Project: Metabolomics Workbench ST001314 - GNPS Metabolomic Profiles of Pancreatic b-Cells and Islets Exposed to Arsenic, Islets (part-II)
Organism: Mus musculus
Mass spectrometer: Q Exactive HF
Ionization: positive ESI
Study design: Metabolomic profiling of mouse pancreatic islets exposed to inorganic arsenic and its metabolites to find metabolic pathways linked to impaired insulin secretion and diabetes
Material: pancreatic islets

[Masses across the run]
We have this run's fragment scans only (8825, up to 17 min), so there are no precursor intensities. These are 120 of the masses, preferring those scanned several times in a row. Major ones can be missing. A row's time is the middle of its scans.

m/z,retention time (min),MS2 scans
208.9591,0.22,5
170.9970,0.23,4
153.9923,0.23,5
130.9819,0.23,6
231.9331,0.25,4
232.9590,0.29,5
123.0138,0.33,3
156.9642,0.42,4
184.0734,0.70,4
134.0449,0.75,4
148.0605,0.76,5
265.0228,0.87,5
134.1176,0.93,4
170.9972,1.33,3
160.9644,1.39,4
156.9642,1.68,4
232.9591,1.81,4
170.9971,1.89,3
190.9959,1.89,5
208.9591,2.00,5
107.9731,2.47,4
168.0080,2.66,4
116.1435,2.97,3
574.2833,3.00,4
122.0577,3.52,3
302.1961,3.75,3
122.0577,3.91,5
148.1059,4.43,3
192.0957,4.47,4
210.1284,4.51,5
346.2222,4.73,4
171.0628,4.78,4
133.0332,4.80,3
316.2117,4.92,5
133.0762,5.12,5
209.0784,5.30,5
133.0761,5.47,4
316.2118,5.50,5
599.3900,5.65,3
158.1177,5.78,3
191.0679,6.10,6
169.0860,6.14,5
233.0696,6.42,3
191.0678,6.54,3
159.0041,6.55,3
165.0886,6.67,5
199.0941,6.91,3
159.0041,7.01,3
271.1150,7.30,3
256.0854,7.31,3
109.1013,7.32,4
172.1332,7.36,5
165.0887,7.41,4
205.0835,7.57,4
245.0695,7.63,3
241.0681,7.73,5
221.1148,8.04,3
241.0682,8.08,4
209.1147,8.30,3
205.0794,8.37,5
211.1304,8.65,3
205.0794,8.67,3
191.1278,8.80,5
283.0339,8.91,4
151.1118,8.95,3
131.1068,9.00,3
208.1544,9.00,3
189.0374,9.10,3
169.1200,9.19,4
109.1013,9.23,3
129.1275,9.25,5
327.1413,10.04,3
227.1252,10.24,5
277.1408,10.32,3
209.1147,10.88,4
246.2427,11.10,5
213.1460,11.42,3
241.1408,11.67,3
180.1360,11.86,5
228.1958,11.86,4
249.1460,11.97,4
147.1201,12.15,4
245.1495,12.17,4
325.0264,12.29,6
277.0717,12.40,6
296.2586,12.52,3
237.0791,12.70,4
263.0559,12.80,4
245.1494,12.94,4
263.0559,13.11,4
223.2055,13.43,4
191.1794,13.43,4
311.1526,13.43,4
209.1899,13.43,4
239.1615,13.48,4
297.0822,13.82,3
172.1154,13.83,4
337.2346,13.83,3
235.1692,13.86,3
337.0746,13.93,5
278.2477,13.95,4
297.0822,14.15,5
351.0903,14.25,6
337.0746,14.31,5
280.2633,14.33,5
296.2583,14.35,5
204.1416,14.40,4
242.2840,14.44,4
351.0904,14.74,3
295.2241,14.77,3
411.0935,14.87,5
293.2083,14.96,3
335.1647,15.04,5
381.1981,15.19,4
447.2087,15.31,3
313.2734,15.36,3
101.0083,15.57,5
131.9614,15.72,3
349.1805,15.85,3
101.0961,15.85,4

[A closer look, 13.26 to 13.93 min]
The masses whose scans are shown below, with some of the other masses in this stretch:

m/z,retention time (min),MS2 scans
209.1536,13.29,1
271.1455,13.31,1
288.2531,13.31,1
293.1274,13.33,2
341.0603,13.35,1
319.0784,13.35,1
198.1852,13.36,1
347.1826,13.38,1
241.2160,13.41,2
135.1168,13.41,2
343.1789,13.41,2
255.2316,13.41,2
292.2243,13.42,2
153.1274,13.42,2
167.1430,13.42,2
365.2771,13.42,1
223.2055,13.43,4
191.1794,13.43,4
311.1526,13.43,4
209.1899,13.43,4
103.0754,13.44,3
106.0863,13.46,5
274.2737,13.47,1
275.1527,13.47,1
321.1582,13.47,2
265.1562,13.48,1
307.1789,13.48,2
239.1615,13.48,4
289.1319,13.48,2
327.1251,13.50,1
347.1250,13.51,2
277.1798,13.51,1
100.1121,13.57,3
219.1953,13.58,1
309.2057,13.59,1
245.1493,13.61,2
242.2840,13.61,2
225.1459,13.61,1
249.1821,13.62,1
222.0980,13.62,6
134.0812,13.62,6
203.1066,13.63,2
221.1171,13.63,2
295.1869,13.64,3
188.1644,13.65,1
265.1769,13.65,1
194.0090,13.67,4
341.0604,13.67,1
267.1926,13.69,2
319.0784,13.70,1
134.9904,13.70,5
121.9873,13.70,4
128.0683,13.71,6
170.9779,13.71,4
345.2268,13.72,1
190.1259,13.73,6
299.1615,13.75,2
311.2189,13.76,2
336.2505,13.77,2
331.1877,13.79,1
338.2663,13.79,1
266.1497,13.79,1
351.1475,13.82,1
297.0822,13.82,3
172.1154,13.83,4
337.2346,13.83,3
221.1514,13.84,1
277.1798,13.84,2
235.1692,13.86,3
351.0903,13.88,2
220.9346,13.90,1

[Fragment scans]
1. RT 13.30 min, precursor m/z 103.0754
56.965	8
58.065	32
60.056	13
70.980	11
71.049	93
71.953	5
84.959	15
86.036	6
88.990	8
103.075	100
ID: C5H11O2+; most likely C5H10O2 as [M+H]+. No structure assigned. (p = 0.94).
Peak assignments: 71.049 C4H7O+ (CH4O lost); 103.075 precursor
Chance of each structure for C5H10O2 [M+H]+: 0.44 Methyl isobutyrate, COC(=O)C(C)C; 0.09 Methyl butyrate, CCCC(=O)OC; 0.47 other

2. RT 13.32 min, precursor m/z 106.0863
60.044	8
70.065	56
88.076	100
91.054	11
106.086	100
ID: Best structure, with high confidence: Diethanolamine, OCCNCCO (C4H11NO2, [M+H]+). (p = 0.92). Class: Organonitrogen compounds.
Peak assignments: 60.044 C2H6NO+ (C2H6O lost); 70.065 C4H8N+ (2 H2O lost); 88.076 C4H10NO+ (H2O lost); 106.086 precursor
Chance of each structure for C4H11NO2 [M+H]+: 0.92 Diethanolamine, OCCNCCO; 0.08 other

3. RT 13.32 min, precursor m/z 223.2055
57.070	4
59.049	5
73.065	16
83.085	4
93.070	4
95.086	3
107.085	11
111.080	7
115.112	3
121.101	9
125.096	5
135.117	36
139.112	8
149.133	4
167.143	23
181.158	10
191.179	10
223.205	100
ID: Composition C15H27O+; not identified further. (p = 1.00).
Peak assignments: 57.070 C4H9+; 59.049 C3H7O+; 73.065 C4H9O+; 83.085 C6H11+; 93.070 C7H9+; 95.086 C7H11+; 107.085 C8H11+; 111.080 C7H11O+; 115.112 C7H15O+; 121.101 C9H13+; 125.096 C8H13O+ (C7H14 lost); 135.117 C10H15+ (C5H12O lost); 139.112 C9H15O+ (C6H12 lost); 149.133 C11H17+ (C4H10O lost); 167.143 C11H19O+ (C4H8 lost); 181.158 C12H21O+ (C3H6 lost); 191.179 C14H23+ (CH4O lost); 223.205 precursor

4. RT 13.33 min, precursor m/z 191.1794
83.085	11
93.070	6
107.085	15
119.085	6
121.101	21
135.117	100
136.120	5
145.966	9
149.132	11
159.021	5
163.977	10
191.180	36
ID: Composition C14H23+; not identified further. (p = 1.00).
Peak assignments: 83.085 C6H11+; 93.070 C7H9+ (C7H14 lost); 107.085 C8H11+ (C6H12 lost); 119.085 C9H11+ (C5H12 lost); 121.101 C9H13+ (C5H10 lost); 135.117 C10H15+ (C4H8 lost); 149.132 C11H17+ (C3H6 lost); 191.180 precursor
Chance of each structure for C14H24O [M+H-H2O]+: 0.04 CC(C)=CC1(O)C2(C)CCC(C2)C1(C)C; 0.04 2-methyl-4-(2,6,6-trimethylcyclohexen-1-yl)but-3-en-2-ol, CC1=C(C=CC(C)(C)O)C(C)(C)CCC1; 0.03 1,2,3,3,5,6-hexamethylbicyclo[2.2.2]oct-5-en-2-ol, CC1=C(C)C2(C)CCC1C(C)(C)C2(C)O; 0.89 other

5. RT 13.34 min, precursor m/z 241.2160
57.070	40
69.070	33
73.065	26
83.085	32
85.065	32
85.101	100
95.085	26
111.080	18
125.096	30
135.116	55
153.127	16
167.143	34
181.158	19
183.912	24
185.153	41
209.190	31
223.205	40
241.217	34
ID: C15H29O2+; most likely C15H28O2 as [M+H]+. No structure assigned. (p = 0.91).
Peak assignments: 57.070 C4H9+; 69.070 C5H9+; 73.065 C4H9O+; 83.085 C6H11+; 85.065 C5H9O+; 85.101 C6H13+; 95.085 C7H11+; 111.080 C7H11O+; 125.096 C8H13O+; 153.127 C10H17O+ (C5H12O lost); 167.143 C11H19O+ (C4H10O lost); 181.158 C12H21O+ (C3H8O lost); 185.153 C11H21O2+ (C4H8 lost); 209.190 C14H25O+ (CH4O lost); 223.205 C15H27O+ (H2O lost); 241.217 precursor

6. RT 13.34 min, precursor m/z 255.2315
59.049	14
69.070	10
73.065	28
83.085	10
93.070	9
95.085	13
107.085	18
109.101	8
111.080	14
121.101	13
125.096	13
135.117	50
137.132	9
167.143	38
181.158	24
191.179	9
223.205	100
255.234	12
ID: Composition C16H31O2+; not identified further. (p = 1.00).
Peak assignments: 59.049 C3H7O+; 69.070 C5H9+; 73.065 C4H9O+; 83.085 C6H11+; 93.070 C7H9+; 95.085 C7H11+; 107.085 C8H11+; 109.101 C8H13+; 111.080 C7H11O+; 121.101 C9H13+; 125.096 C8H13O+; 135.117 C10H15+; 137.132 C10H17+; 167.143 C11H19O+ (C5H12O lost); 181.158 C12H21O+ (C4H10O lost); 191.179 C14H23+; 223.205 C15H27O+ (CH4O lost); 255.234 precursor

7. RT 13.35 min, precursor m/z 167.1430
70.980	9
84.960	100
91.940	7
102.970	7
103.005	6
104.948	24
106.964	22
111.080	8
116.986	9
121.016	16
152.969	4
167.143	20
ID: Composition C11H19O+; not identified further. May be an in-source fragment. Much of the strong signal is not assigned to this ion.

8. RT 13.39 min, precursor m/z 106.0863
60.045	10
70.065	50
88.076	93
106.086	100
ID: Best structure, with high confidence: Diethanolamine, OCCNCCO (C4H11NO2, [M+H]+). (p = 0.92). Class: Organonitrogen compounds.
Peak assignments: 60.045 C2H6NO+ (C2H6O lost); 70.065 C4H8N+ (2 H2O lost); 88.076 C4H10NO+ (H2O lost); 106.086 precursor
Chance of each structure for C4H11NO2 [M+H]+: 0.92 Diethanolamine, OCCNCCO; 0.08 other

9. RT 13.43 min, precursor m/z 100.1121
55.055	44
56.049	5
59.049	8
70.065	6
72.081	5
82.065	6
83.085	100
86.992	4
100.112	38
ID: Composition C6H14N+; not identified further. (p = 1.00). Class: Organonitrogen compounds.
Peak assignments: 55.055 C4H7+ (C2H7N lost); 56.049 C3H6N+ (C3H8 lost); 70.065 C4H8N+ (C2H6 lost); 72.081 C4H10N+ (C2H4 lost); 83.085 C6H11+ (NH3 lost); 100.112 precursor

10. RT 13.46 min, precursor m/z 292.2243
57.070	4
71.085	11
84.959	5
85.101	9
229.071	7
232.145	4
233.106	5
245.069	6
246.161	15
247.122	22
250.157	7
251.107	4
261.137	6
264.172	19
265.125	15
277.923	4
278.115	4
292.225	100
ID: Unknown.

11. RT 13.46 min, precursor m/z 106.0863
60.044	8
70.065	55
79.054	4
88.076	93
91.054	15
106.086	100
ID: Composition C4H12NO2+; not identified further. May be an in-source fragment. (p = 1.00).
Peak assignments: 60.044 C2H6NO+ (C2H6O lost); 70.065 C4H8N+ (2 H2O lost); 88.076 C4H10NO+ (H2O lost); 106.086 precursor

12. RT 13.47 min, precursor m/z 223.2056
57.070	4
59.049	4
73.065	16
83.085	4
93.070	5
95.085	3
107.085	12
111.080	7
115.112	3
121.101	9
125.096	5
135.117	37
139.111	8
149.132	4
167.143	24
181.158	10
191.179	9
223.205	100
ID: Appears at about the same time as scan 5, and the two masses fit one molecule, C15H28O2, as [M+H]+ there and [M+H-H2O]+ here. That would make the ion C15H27O+.
Peak assignments: 57.070 C4H9+; 59.049 C3H7O+; 73.065 C4H9O+; 83.085 C6H11+; 93.070 C7H9+; 95.085 C7H11+; 107.085 C8H11+; 111.080 C7H11O+; 115.112 C7H15O+; 121.101 C9H13+; 125.096 C8H13O+ (C7H14 lost); 135.117 C10H15+ (C5H12O lost); 139.111 C9H15O+ (C6H12 lost); 149.132 C11H17+ (C4H10O lost); 167.143 C11H19O+ (C4H8 lost); 181.158 C12H21O+ (C3H6 lost); 191.179 C14H23+ (CH4O lost); 223.205 precursor

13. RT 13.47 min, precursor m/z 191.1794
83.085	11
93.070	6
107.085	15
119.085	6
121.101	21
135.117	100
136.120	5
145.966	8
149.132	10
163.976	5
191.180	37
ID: Composition C14H23+; not identified further. (p = 1.00).
Peak assignments: 83.085 C6H11+; 93.070 C7H9+ (C7H14 lost); 107.085 C8H11+ (C6H12 lost); 119.085 C9H11+ (C5H12 lost); 121.101 C9H13+ (C5H10 lost); 135.117 C10H15+ (C4H8 lost); 149.132 C11H17+ (C3H6 lost); 191.180 precursor
Chance of each structure for C14H24O [M+H-H2O]+: 0.04 CC(C)=CC1(O)C2(C)CCC(C2)C1(C)C; 0.04 2-methyl-4-(2,6,6-trimethylcyclohexen-1-yl)but-3-en-2-ol, CC1=C(C=CC(C)(C)O)C(C)(C)CCC1; 0.03 1,2,3,3,5,6-hexamethylbicyclo[2.2.2]oct-5-en-2-ol, CC1=C(C)C2(C)CCC1C(C)(C)C2(C)O; 0.89 other

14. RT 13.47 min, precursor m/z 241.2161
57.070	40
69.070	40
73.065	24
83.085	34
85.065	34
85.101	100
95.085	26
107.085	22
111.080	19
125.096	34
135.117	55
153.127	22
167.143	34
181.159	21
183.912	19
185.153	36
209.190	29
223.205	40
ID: C15H29O2+; most likely C15H28O2 as [M+H]+. No structure assigned. (p = 0.91).
Peak assignments: 57.070 C4H9+; 69.070 C5H9+; 73.065 C4H9O+; 83.085 C6H11+; 85.065 C5H9O+; 85.101 C6H13+; 95.085 C7H11+; 107.085 C8H11+; 111.080 C7H11O+; 125.096 C8H13O+; 153.127 C10H17O+ (C5H12O lost); 167.143 C11H19O+ (C4H10O lost); 181.159 C12H21O+ (C3H8O lost); 185.153 C11H21O2+ (C4H8 lost); 209.190 C14H25O+ (CH4O lost); 223.205 C15H27O+ (H2O lost)

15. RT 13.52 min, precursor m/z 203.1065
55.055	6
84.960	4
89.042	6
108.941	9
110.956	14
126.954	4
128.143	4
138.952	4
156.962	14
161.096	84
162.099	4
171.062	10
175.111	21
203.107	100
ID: Composition C13H15O2+; not identified further. (p = 0.99).
Peak assignments: 55.055 C4H7+; 161.096 C11H13O+ (C2H2O lost); 175.111 C12H15O+ (CO lost); 203.107 precursor

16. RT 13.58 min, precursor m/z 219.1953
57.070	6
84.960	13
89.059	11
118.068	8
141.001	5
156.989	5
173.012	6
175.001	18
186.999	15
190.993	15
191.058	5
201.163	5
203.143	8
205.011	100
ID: Ion formula probably C12H27O3+. Much of the strong signal is not assigned to this ion.

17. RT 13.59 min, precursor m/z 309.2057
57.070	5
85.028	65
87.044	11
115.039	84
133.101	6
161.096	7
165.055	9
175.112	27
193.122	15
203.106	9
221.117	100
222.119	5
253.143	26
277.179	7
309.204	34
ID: Composition C18H29O4+; not identified further. (p = 0.97).
Peak assignments: 57.070 C4H9+; 85.028 C4H5O2+; 87.044 C4H7O2+; 115.039 C5H7O3+; 133.101 C10H13+; 161.096 C11H13O+; 165.055 C9H9O3+; 175.112 C12H15O+; 193.122 C12H17O2+; 221.117 C13H17O3+ (C5H12O lost); 253.143 C14H21O4+ (C4H8 lost); 277.179 C17H25O3+ (CH4O lost); 309.204 precursor

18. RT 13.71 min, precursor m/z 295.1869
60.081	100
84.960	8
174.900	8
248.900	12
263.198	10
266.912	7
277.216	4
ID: Ion formula probably C12H27N2O6+. The call may need more than this one scan. (p = 0.73).
Peak assignments: 60.081 C3H10N+
Chance of each structure for C12H23NO6 [M+NH4]+: 0.06 CCC(C)OC1OC(CO)C(O)C(O)C1NC(C)=O; 0.06 CCCCOC1OC(CO)C(O)C(O)C1NC(C)=O; 0.05 tert-Butyl 2-acetamido-2-deoxy-b-glucopyranoside, CC(=O)NC1C(OC(C)(C)C)OC(CO)C(O)C1O; 0.83 other

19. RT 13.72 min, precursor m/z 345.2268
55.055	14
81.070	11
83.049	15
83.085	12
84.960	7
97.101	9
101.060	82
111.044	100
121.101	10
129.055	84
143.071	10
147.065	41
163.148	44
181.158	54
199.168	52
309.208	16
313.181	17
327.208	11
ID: C18H33O6+; most likely C18H32O6 as [M+H]+. No structure assigned. (p = 0.97).
Peak assignments: 55.055 C4H7+; 81.070 C6H9+; 83.049 C5H7O+; 83.085 C6H11+; 97.101 C7H13+; 101.060 C5H9O2+; 111.044 C6H7O2+; 121.101 C9H13+; 129.055 C6H9O3+; 143.071 C7H11O3+; 147.065 C6H11O4+; 163.148 C12H19+; 181.158 C12H21O+; 199.168 C12H23O2+
Chance of each structure for C18H32O6 [M+H]+: 0.12 O=C(O)CCCCCCCCCCCOC(=O)CCCCC(=O)O (in silico); 0.88 other

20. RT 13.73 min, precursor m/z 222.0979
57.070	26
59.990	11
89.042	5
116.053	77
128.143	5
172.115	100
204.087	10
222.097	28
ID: [M+H]+ of C9H19NOS2; best candidate, uncertain: hydroxy N,N-dibutylcarbamodithioate, CCCCN(CCCC)C(=S)SO. (p = 0.60).
Peak assignments: 57.070 C4H9+; 59.990 CH2NS+; 89.042 C4H9S+; 116.053 C5H10NS+; 128.143 C8H18N+ (CH2OS2 lost); 172.115 C9H18NS+ (H2OS lost); 204.087 C9H18NS2+ (H2O lost); 222.097 precursor
Chance of each structure for C9H19NOS2 [M+H]+: 0.60 hydroxy N,N-dibutylcarbamodithioate, CCCCN(CCCC)C(=S)SO; 0.40 other

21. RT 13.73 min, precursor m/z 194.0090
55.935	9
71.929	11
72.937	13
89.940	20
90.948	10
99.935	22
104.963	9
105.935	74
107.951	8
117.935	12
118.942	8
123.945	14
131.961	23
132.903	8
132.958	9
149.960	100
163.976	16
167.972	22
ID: Reads as inorganic or metal-containing ion. (p = 0.80)

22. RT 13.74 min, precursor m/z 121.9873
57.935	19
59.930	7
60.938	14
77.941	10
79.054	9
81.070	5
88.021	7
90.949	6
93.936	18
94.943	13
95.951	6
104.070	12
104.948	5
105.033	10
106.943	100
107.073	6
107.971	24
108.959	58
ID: Reads as inorganic or metal-containing ion. (p = 0.80)

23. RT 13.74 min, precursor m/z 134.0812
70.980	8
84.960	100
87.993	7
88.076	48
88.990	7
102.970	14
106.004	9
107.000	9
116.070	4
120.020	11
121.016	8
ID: Composition C5H12NO3+; not identified further. A better scan would help confirm this. Much of the strong signal is not assigned to this ion.

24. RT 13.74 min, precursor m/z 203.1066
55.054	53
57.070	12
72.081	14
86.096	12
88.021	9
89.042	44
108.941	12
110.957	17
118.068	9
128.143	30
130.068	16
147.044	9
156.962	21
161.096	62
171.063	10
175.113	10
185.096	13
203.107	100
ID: Precursor loses H2O to 185.096, C2H2O to 161.096, C4H8 to 147.044.

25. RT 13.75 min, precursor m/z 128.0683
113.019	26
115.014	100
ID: Composition C4H11NNaO2+; not identified further. This ion alone may not settle the call. Much of the strong signal is not assigned to this ion.

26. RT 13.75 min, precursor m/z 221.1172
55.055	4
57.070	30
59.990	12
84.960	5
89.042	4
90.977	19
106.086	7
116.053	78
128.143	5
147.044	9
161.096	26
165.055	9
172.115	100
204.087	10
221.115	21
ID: Composition C13H17O3+; not identified further. May be an in-source fragment. Much of the strong signal is not assigned to this ion.

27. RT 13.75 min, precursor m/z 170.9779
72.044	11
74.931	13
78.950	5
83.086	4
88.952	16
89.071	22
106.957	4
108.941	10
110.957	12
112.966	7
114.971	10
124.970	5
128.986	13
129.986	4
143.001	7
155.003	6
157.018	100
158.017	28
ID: Precursor loses C2H4O2 to 110.957.

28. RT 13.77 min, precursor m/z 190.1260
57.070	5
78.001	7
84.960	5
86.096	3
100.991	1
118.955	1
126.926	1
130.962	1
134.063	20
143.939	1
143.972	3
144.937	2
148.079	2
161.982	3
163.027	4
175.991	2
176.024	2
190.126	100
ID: Ion formula probably C9H20NOS+. (p = 0.82).
Peak assignments: 57.070 C4H9+; 78.001 CH4NOS+; 86.096 C5H12N+; 134.063 C5H12NOS+ (C4H8 lost); 148.079 C6H14NOS+ (C3H6 lost); 190.126 precursor

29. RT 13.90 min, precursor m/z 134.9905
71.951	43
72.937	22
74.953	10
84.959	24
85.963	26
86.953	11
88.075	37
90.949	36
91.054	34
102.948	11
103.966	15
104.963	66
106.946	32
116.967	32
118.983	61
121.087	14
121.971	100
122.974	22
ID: Reads as inorganic or metal-containing ion. (p = 0.80)

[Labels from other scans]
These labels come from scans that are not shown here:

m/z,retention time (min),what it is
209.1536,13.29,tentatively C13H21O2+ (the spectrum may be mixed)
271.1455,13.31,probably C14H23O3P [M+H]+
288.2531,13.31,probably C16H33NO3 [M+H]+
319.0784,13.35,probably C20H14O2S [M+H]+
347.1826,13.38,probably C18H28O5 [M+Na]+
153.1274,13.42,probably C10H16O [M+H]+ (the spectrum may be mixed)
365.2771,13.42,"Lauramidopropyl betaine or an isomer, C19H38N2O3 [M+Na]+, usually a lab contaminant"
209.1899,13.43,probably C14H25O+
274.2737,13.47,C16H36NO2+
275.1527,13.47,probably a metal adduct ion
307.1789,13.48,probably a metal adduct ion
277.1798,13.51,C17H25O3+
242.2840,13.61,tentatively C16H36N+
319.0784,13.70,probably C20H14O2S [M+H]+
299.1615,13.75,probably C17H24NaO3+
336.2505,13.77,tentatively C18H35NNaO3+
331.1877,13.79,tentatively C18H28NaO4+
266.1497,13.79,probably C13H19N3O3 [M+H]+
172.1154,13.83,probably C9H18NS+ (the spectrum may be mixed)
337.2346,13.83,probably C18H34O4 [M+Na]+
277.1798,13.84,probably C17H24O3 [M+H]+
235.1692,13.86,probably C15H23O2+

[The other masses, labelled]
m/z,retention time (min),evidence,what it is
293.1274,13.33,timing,probably [M+Na]+ of the molecule that gives 271.1455 (C14H23O3P)
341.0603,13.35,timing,probably [M+Na]+ of the molecule that gives 319.0784 (C20H14O2S)
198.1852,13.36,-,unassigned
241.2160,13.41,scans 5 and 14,probably C15H28O2 [M+H]+
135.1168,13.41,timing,probably [M+H-H2O]+ of the molecule that gives 153.1274 (C10H16O)
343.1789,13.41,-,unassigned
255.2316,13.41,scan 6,C16H31O2+
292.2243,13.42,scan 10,unassigned
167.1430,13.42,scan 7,probably C11H19O+ (the spectrum may be mixed)
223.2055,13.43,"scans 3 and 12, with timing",probably [M+H-H2O]+ of the molecule that gives 241.2160 (C15H28O2)
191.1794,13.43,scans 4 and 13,C14H23+
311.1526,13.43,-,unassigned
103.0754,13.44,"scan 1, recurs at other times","probably C5H10O2 [M+H]+ (perhaps background, or a peak's tail)"
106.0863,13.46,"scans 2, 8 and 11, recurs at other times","Diethanolamine, C4H11NO2 [M+H]+, usually a lab contaminant (perhaps background, or a peak's tail)"
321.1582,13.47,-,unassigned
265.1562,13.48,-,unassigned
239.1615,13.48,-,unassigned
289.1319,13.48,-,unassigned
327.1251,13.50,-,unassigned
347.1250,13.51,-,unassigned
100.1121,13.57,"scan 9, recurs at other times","C6H14N+ (perhaps background, or a peak's tail)"
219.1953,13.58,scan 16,tentatively C12H27O3+ (the spectrum may be mixed)
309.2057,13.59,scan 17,C18H29O4+
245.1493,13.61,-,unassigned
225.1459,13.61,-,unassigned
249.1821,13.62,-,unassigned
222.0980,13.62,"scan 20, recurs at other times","tentatively hydroxy N,N-dibutylcarbamodithioate, C9H19NOS2 [M+H]+, usually a lab contaminant (perhaps background, or a peak's tail)"
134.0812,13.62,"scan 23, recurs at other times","probably C5H12NO3+ (the spectrum may be mixed) (perhaps background, or a peak's tail)"
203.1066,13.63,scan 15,C13H15O2+
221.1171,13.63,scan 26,probably C13H17O3+ (the spectrum may be mixed)
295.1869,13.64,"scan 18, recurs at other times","tentatively C12H27N2O6+ (perhaps background, or a peak's tail)"
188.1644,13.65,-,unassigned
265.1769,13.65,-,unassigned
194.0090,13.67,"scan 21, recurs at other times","probably an inorganic or metal-containing ion (perhaps background, or a peak's tail)"
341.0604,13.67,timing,probably [M+Na]+ of the molecule that gives 319.0784 (C20H14O2S)
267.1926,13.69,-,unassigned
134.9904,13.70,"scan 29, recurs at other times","probably an inorganic or metal-containing ion (perhaps background, or a peak's tail)"
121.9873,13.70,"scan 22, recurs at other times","probably an inorganic or metal-containing ion (perhaps background, or a peak's tail)"
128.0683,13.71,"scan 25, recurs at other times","probably C4H11NNaO2+ (the spectrum may be mixed) (perhaps background, or a peak's tail)"
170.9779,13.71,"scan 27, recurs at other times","unassigned (perhaps background, or a peak's tail)"
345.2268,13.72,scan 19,probably C18H32O6 [M+H]+
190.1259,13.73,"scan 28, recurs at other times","tentatively C9H20NOS+ (perhaps background, or a peak's tail)"
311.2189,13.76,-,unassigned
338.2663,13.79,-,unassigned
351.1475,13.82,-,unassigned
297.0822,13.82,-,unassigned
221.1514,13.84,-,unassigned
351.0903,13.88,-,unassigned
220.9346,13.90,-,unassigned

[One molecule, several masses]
- At 13.31 min, 2 masses probably come from one molecule, C14H23O3P: 271.1455 [M+H]+ and 293.1274 [M+Na]+.
- At 13.35 min, 2 masses probably come from one molecule, C20H14O2S: 319.0784 [M+H]+ and 341.0603 [M+Na]+.
- At 13.41 min, 2 masses probably come from one molecule, C15H28O2: 241.2160 [M+H]+ and 223.2055 [M+H-H2O]+.
- At 13.42 min, 2 masses probably come from one molecule, C10H16O: 153.1274 [M+H]+ and 135.1168 [M+H-H2O]+.
- At 13.70 min, 2 masses probably come from one molecule, C20H14O2S: 319.0784 [M+H]+ and 341.0604 [M+Na]+.